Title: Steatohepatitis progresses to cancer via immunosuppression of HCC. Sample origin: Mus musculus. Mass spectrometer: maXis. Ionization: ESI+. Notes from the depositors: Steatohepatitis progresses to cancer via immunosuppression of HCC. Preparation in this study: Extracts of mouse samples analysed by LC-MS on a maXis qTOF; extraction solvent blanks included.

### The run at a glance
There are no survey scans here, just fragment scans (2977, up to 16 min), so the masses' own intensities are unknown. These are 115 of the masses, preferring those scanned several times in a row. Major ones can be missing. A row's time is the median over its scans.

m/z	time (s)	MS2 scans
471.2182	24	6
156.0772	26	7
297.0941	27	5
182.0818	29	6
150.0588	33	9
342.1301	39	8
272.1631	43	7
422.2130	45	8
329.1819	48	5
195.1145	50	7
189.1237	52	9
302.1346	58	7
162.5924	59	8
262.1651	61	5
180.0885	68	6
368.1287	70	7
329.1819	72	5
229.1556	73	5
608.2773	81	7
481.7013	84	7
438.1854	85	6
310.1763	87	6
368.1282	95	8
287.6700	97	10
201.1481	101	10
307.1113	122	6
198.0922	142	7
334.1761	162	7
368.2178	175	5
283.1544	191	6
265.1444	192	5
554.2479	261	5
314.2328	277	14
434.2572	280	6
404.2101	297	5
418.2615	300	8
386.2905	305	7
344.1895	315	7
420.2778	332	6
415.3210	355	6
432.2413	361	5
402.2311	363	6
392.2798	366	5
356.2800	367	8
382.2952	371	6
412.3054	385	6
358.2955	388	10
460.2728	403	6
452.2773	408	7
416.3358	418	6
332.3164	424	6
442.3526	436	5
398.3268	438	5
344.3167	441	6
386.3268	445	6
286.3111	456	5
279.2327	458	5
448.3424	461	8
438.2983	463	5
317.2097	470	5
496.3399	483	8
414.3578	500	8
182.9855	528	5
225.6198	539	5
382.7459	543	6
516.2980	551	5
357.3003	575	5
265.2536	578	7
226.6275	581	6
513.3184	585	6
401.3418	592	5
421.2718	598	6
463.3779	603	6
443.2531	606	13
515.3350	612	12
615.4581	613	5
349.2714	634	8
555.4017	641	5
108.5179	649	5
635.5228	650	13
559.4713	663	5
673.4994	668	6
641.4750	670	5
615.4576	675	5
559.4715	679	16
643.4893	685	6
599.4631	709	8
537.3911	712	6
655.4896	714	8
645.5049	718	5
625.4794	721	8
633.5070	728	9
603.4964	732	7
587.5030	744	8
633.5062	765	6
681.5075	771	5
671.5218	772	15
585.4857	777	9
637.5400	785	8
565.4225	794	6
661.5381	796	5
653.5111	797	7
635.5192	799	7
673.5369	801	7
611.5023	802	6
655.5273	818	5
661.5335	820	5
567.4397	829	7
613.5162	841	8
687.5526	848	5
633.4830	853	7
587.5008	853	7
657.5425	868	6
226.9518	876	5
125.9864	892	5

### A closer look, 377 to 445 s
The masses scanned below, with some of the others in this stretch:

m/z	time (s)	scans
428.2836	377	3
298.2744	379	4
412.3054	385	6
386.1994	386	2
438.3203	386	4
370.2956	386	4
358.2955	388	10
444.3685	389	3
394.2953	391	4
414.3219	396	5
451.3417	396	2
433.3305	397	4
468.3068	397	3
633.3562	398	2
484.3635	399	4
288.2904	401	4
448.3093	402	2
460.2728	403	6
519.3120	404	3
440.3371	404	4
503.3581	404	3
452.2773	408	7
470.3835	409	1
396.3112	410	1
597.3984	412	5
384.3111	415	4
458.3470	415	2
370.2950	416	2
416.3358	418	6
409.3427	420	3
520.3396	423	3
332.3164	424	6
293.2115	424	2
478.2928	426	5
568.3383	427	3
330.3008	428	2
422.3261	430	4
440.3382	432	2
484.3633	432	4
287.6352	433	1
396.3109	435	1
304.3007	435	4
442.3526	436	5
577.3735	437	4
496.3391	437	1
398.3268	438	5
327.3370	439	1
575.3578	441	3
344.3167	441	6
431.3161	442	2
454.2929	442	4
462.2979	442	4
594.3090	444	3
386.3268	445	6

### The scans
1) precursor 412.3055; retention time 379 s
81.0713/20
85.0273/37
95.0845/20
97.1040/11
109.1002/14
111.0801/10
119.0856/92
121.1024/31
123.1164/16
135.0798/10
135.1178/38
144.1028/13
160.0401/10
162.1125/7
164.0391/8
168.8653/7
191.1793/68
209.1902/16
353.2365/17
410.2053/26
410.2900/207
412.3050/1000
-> Tentative composition C23H42NO5+.

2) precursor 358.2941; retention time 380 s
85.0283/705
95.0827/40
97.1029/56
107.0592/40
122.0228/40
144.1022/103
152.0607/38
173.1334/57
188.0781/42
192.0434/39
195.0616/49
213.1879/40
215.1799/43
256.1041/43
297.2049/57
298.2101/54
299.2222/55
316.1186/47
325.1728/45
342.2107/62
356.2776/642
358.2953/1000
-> Lipid: CAR 13:0 (C20H39NO4, [M+H]+). Branching and the place of the chain on the backbone are not determined.
Assigned peaks:
85.0283 C4H5O2+
144.1022 C7H14NO2+
173.1334 C13H17+
299.2222 C17H31O4+
358.2953 C20H40NO4+ precursor

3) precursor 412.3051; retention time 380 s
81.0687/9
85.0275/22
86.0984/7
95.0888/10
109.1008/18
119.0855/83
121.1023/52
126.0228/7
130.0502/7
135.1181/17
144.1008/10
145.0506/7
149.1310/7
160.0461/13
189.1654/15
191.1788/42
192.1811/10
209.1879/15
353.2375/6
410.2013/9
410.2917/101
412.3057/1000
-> Tentative composition C23H42NO5+. (p = 0.58).
Assigned peaks:
85.0275 C4H5O2+
109.1008 C8H13+
119.0855 C9H11+
121.1023 C9H13+
130.0502 C5H8NO3+
145.0506 C6H9O4+
191.1788 C14H23+
412.3057 C23H42NO5+ precursor

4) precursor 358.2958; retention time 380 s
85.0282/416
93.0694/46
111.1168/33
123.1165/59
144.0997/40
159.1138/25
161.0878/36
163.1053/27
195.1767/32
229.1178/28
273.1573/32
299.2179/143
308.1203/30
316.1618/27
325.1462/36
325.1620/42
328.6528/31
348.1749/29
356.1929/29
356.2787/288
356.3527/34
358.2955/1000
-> Tentative composition C20H40NO4+. (p = 0.82). Likely class: Fatty Acyls.
Assigned peaks:
85.0282 C4H5O2+
93.0694 C7H9+
111.1168 C8H15+
123.1165 C9H15+
358.2955 C20H40NO4+ precursor

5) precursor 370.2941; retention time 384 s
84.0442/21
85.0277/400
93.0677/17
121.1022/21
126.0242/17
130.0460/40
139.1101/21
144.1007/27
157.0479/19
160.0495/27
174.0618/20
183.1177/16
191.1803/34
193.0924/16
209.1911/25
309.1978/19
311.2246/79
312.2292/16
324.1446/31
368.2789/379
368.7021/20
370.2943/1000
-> acylcarnitine; CAR 14:1; C21H39NO4; [M+H]+.
Assigned peaks:
84.0442 C4H6NO+
85.0277 C4H5O2+
121.1022 C9H13+
191.1803 C14H23+
209.1911 C14H25O+
370.2943 C21H40NO4+ precursor

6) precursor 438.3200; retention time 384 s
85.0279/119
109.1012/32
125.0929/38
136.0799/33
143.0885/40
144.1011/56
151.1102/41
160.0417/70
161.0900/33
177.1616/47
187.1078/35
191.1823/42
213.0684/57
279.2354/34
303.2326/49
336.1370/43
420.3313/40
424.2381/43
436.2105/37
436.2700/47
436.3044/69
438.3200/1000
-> acylcarnitine; CAR 18:3;O; C25H43NO5; [M+H]+. The places of the oxygens and of any double bond are not determined.
Assigned peaks:
85.0279 C4H5O2+
109.1012 C8H13+
144.1011 C7H14NO2+
303.2326 C20H31O2+
438.3200 C25H44NO5+ precursor

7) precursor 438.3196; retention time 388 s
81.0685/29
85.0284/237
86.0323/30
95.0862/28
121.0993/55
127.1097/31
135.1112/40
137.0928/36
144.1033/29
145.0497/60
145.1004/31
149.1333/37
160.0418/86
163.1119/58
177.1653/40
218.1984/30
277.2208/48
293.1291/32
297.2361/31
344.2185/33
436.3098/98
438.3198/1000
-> Level 3: CAR 18:3;O | C25H43NO5 | [M+H]+. The places of the oxygens and of any double bond are not determined.
Assigned peaks:
85.0284 C4H5O2+
95.0862 C7H11+
145.0497 C6H9O4+
145.1004 C11H13+
149.1333 C11H17+
163.1119 C11H15O+
438.3198 C25H44NO5+ precursor

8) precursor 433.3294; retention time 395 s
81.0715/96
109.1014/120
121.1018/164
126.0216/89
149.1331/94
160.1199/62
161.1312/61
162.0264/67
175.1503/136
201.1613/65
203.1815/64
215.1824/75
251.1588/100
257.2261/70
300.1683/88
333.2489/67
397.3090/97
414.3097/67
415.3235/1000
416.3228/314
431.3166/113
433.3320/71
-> The ion is C27H45O4+. (p = 0.96). Likely class: Steroids and steroid derivatives.
Assigned peaks:
109.1014 C8H13+
121.1018 C9H13+
149.1331 C11H17+
257.2261 C19H29+
397.3090 C27H41O2+
415.3235 C27H43O3+
433.3320 C27H45O4+ precursor

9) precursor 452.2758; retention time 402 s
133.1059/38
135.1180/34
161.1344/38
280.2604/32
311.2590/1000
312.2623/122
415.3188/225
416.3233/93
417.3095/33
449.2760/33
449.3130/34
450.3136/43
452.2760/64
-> Fragments are those of a lysophosphatidylethanolamine. Mass fits LPE 16:1, C21H42NO7P, as [M+H]+.
Assigned peaks:
311.2590 C19H35O3+
452.2760 C21H43NO7P+ precursor

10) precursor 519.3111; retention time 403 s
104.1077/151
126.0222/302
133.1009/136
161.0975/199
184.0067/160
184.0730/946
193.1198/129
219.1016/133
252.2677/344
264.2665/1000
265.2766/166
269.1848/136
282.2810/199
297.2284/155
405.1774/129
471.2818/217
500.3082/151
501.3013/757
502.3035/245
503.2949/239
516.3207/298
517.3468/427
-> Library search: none. No confident formula. Precursor loses H2O to 501.3013. Low-mass fragments fit 133.1009 C10H13+, 104.1077 C5H14NO+. Commonly read as 104.1077 (choline), though other structures fit.

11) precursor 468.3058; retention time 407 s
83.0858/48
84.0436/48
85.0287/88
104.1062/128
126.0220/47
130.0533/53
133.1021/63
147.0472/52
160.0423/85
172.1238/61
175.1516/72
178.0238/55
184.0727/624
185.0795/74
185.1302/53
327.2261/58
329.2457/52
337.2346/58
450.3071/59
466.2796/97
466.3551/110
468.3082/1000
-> Fragments are those of a lysophosphatidylcholine. Mass fits LPC 14:0, C22H46NO7P, as [M+H]+. The spectrum gives chain length, not branching or attachment site.
Assigned peaks:
83.0858 C6H11+
84.0436 C4H6NO+
85.0287 C4H5O2+
104.1062 C5H14NO+
133.1021 C10H13+
184.0727 C5H15NO4P+
468.3082 C22H47NO7P+ precursor

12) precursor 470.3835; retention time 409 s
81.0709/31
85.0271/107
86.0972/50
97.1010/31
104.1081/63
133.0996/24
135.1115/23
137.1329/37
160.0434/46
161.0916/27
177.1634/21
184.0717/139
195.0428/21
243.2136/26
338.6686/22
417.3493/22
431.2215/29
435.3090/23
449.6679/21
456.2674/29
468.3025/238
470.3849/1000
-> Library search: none. No confident formula. Low-mass fragments fit 161.0916 C6H13N2O3+, 137.1329 C10H17+, 104.1081 C5H14NO+, 97.1010 C7H13+, 86.0972 C5H12N+, 81.0709 C6H9+. Commonly read as 104.1081 (choline), though other structures fit.

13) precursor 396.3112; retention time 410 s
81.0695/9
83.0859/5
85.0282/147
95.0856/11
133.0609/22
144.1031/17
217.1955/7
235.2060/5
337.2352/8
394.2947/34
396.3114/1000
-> acylcarnitine; CAR 16:2; C23H41NO4; [M+H]+.
Assigned peaks:
81.0695 C6H9+
85.0282 C4H5O2+
95.0856 C7H11+
144.1031 C7H14NO2+
217.1955 C16H25+
396.3114 C23H42NO4+ precursor

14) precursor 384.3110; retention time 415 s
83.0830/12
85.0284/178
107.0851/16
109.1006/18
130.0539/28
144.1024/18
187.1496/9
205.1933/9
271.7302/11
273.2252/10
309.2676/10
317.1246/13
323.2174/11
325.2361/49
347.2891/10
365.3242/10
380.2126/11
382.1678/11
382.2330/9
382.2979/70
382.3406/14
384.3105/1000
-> Fragments are those of a acylcarnitine. Mass fits CAR 15:1, C22H41NO4, as [M+H]+.
Assigned peaks:
85.0284 C4H5O2+
107.0851 C8H11+
109.1006 C8H13+
144.1024 C7H14NO2+
187.1496 C14H19+
325.2361 C19H33O4+
384.3105 C22H42NO4+ precursor

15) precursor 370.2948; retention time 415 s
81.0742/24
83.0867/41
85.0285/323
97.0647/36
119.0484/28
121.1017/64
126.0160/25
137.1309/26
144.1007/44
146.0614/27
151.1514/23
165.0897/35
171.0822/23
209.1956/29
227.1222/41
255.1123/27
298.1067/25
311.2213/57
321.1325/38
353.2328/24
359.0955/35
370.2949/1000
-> acylcarnitine; CAR 14:1; C21H39NO4; [M+H]+. The chain is known only by its carbons and double bonds.
Assigned peaks:
83.0867 C6H11+
85.0285 C4H5O2+
97.0647 C6H9O+
119.0484 C8H7O+
121.1017 C9H13+
311.2213 C18H31O4+
370.2949 C21H40NO4+ precursor

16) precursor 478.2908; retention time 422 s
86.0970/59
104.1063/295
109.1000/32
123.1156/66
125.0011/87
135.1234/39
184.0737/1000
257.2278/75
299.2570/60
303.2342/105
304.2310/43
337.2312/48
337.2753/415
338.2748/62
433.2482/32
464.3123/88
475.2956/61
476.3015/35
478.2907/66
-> The ion is C23H45NO7P+. (p = 1.00).
Assigned peaks:
86.0970 C5H12N+
104.1063 C5H14NO+
184.0737 C5H15NO4P+
257.2278 C19H29+
299.2570 C18H35O3+
303.2342 C20H31O2+
337.2753 C21H37O3+
478.2907 C23H45NO7P+ precursor

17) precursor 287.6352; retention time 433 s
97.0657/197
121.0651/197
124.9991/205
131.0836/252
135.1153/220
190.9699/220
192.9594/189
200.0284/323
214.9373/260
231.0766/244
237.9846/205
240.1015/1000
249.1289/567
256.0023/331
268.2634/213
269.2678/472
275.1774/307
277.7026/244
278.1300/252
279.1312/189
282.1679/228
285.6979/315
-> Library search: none. No confident formula.

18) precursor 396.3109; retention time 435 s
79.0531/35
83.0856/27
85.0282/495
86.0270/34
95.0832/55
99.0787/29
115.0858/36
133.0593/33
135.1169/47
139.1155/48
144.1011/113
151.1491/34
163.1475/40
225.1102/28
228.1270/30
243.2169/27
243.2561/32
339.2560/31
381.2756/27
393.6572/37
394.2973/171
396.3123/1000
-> The ion is C23H42NO4+. (p = 0.96). Likely class: Fatty Acyls.
Assigned peaks:
83.0856 C6H11+
85.0282 C4H5O2+
135.1169 C10H15+
144.1011 C7H14NO2+
151.1491 C11H19+
163.1475 C12H19+
396.3123 C23H42NO4+ precursor

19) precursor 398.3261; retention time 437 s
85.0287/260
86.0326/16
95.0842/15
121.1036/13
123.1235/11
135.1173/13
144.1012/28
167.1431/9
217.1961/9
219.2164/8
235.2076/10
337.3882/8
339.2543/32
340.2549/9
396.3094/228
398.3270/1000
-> Lipid: CAR 16:1 (C23H43NO4, [M+H]+). The chain is known only by its carbons and double bonds.
Assigned peaks:
85.0287 C4H5O2+
135.1173 C10H15+
144.1012 C7H14NO2+
339.2543 C20H35O4+
398.3270 C23H44NO4+ precursor

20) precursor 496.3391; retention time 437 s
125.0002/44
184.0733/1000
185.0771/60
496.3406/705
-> The ion is C24H51NO7P+. (p = 0.99). Likely class: Glycerophospholipids.
Assigned peaks:
125.0002 C2H6O4P+
184.0733 C5H15NO4P+
496.3406 C24H51NO7P+ precursor

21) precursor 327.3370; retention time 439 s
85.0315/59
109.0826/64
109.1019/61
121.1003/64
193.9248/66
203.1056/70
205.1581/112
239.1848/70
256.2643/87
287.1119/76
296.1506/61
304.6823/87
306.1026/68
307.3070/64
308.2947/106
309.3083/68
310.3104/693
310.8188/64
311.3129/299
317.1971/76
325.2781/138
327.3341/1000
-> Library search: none. No confident formula. Precursor loses NH3 to 310.3104. Low-mass fragments fit 109.1019 C8H13+.

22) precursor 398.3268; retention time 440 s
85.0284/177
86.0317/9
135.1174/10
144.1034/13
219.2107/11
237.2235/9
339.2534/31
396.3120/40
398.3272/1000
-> Lipid: CAR 16:1 (C23H43NO4, [M+H]+). The chain is known only by its carbons and double bonds.
Assigned peaks:
85.0284 C4H5O2+
135.1174 C10H15+
219.2107 C16H27+
339.2534 C20H35O4+
398.3272 C23H44NO4+ precursor

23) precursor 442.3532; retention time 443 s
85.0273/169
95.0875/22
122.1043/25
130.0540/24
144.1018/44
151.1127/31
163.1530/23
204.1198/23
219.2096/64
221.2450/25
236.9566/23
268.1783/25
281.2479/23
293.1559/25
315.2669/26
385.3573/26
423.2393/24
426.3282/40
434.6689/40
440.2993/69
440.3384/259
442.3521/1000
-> [M+H]+ of CAR 18:1;O, C25H47NO5 (rule-based lipid annotation).
Assigned peaks:
144.1018 C7H14NO2+
151.1127 C10H15O+
219.2096 C16H27+
281.2479 C18H33O2+
315.2669 C22H35O+
442.3521 C25H48NO5+ precursor

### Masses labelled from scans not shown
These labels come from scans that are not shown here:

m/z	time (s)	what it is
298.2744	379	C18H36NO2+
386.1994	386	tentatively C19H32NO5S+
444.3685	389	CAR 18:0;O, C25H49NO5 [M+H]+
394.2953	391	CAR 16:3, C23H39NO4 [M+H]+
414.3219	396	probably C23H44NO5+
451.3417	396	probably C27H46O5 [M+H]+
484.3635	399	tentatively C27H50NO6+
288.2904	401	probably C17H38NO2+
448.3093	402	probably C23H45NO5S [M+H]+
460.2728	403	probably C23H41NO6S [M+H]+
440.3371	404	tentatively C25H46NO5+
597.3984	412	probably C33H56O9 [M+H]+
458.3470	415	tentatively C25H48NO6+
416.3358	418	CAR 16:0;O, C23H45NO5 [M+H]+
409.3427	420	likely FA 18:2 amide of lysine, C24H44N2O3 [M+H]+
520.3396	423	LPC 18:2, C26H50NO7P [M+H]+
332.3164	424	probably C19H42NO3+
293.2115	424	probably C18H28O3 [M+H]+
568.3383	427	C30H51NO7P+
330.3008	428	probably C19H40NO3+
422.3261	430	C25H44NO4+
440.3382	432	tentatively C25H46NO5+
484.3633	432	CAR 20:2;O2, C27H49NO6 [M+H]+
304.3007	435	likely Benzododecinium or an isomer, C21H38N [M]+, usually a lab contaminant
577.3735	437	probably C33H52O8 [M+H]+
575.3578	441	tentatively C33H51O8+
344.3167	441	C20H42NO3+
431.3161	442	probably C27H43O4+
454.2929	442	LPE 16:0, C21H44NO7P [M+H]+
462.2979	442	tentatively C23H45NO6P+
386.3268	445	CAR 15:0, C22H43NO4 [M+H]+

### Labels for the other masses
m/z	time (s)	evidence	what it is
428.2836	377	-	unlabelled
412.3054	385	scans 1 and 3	tentatively C23H42NO5+
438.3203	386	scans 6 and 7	CAR 18:3;O, C25H43NO5 [M+H]+
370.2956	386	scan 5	CAR 14:1, C21H39NO4 [M+H]+
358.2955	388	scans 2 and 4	CAR 13:0, C20H39NO4 [M+H]+
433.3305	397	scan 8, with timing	probably [M+H-H2O]+ of the molecule that gives 451.3417 (C27H46O5)
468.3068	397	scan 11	LPC 14:0, C22H46NO7P [M+H]+
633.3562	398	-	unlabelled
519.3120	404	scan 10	unlabelled
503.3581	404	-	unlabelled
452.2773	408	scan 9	LPE 16:1, C21H42NO7P [M+H]+
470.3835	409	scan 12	unlabelled
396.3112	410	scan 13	CAR 16:2, C23H41NO4 [M+H]+
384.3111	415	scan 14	CAR 15:1, C22H41NO4 [M+H]+
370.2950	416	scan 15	CAR 14:1, C21H39NO4 [M+H]+
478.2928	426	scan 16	C23H45NO7P+
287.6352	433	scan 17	unlabelled
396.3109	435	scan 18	C23H42NO4+
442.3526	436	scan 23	CAR 18:1;O, C25H47NO5 [M+H]+
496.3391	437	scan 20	C24H51NO7P+
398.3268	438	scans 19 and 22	CAR 16:1, C23H43NO4 [M+H]+
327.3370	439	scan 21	unlabelled
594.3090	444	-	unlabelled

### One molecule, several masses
- At 396 s, 2 masses probably come from one molecule, C27H46O5: 451.3417 [M+H]+ and 433.3305 [M+H-H2O]+.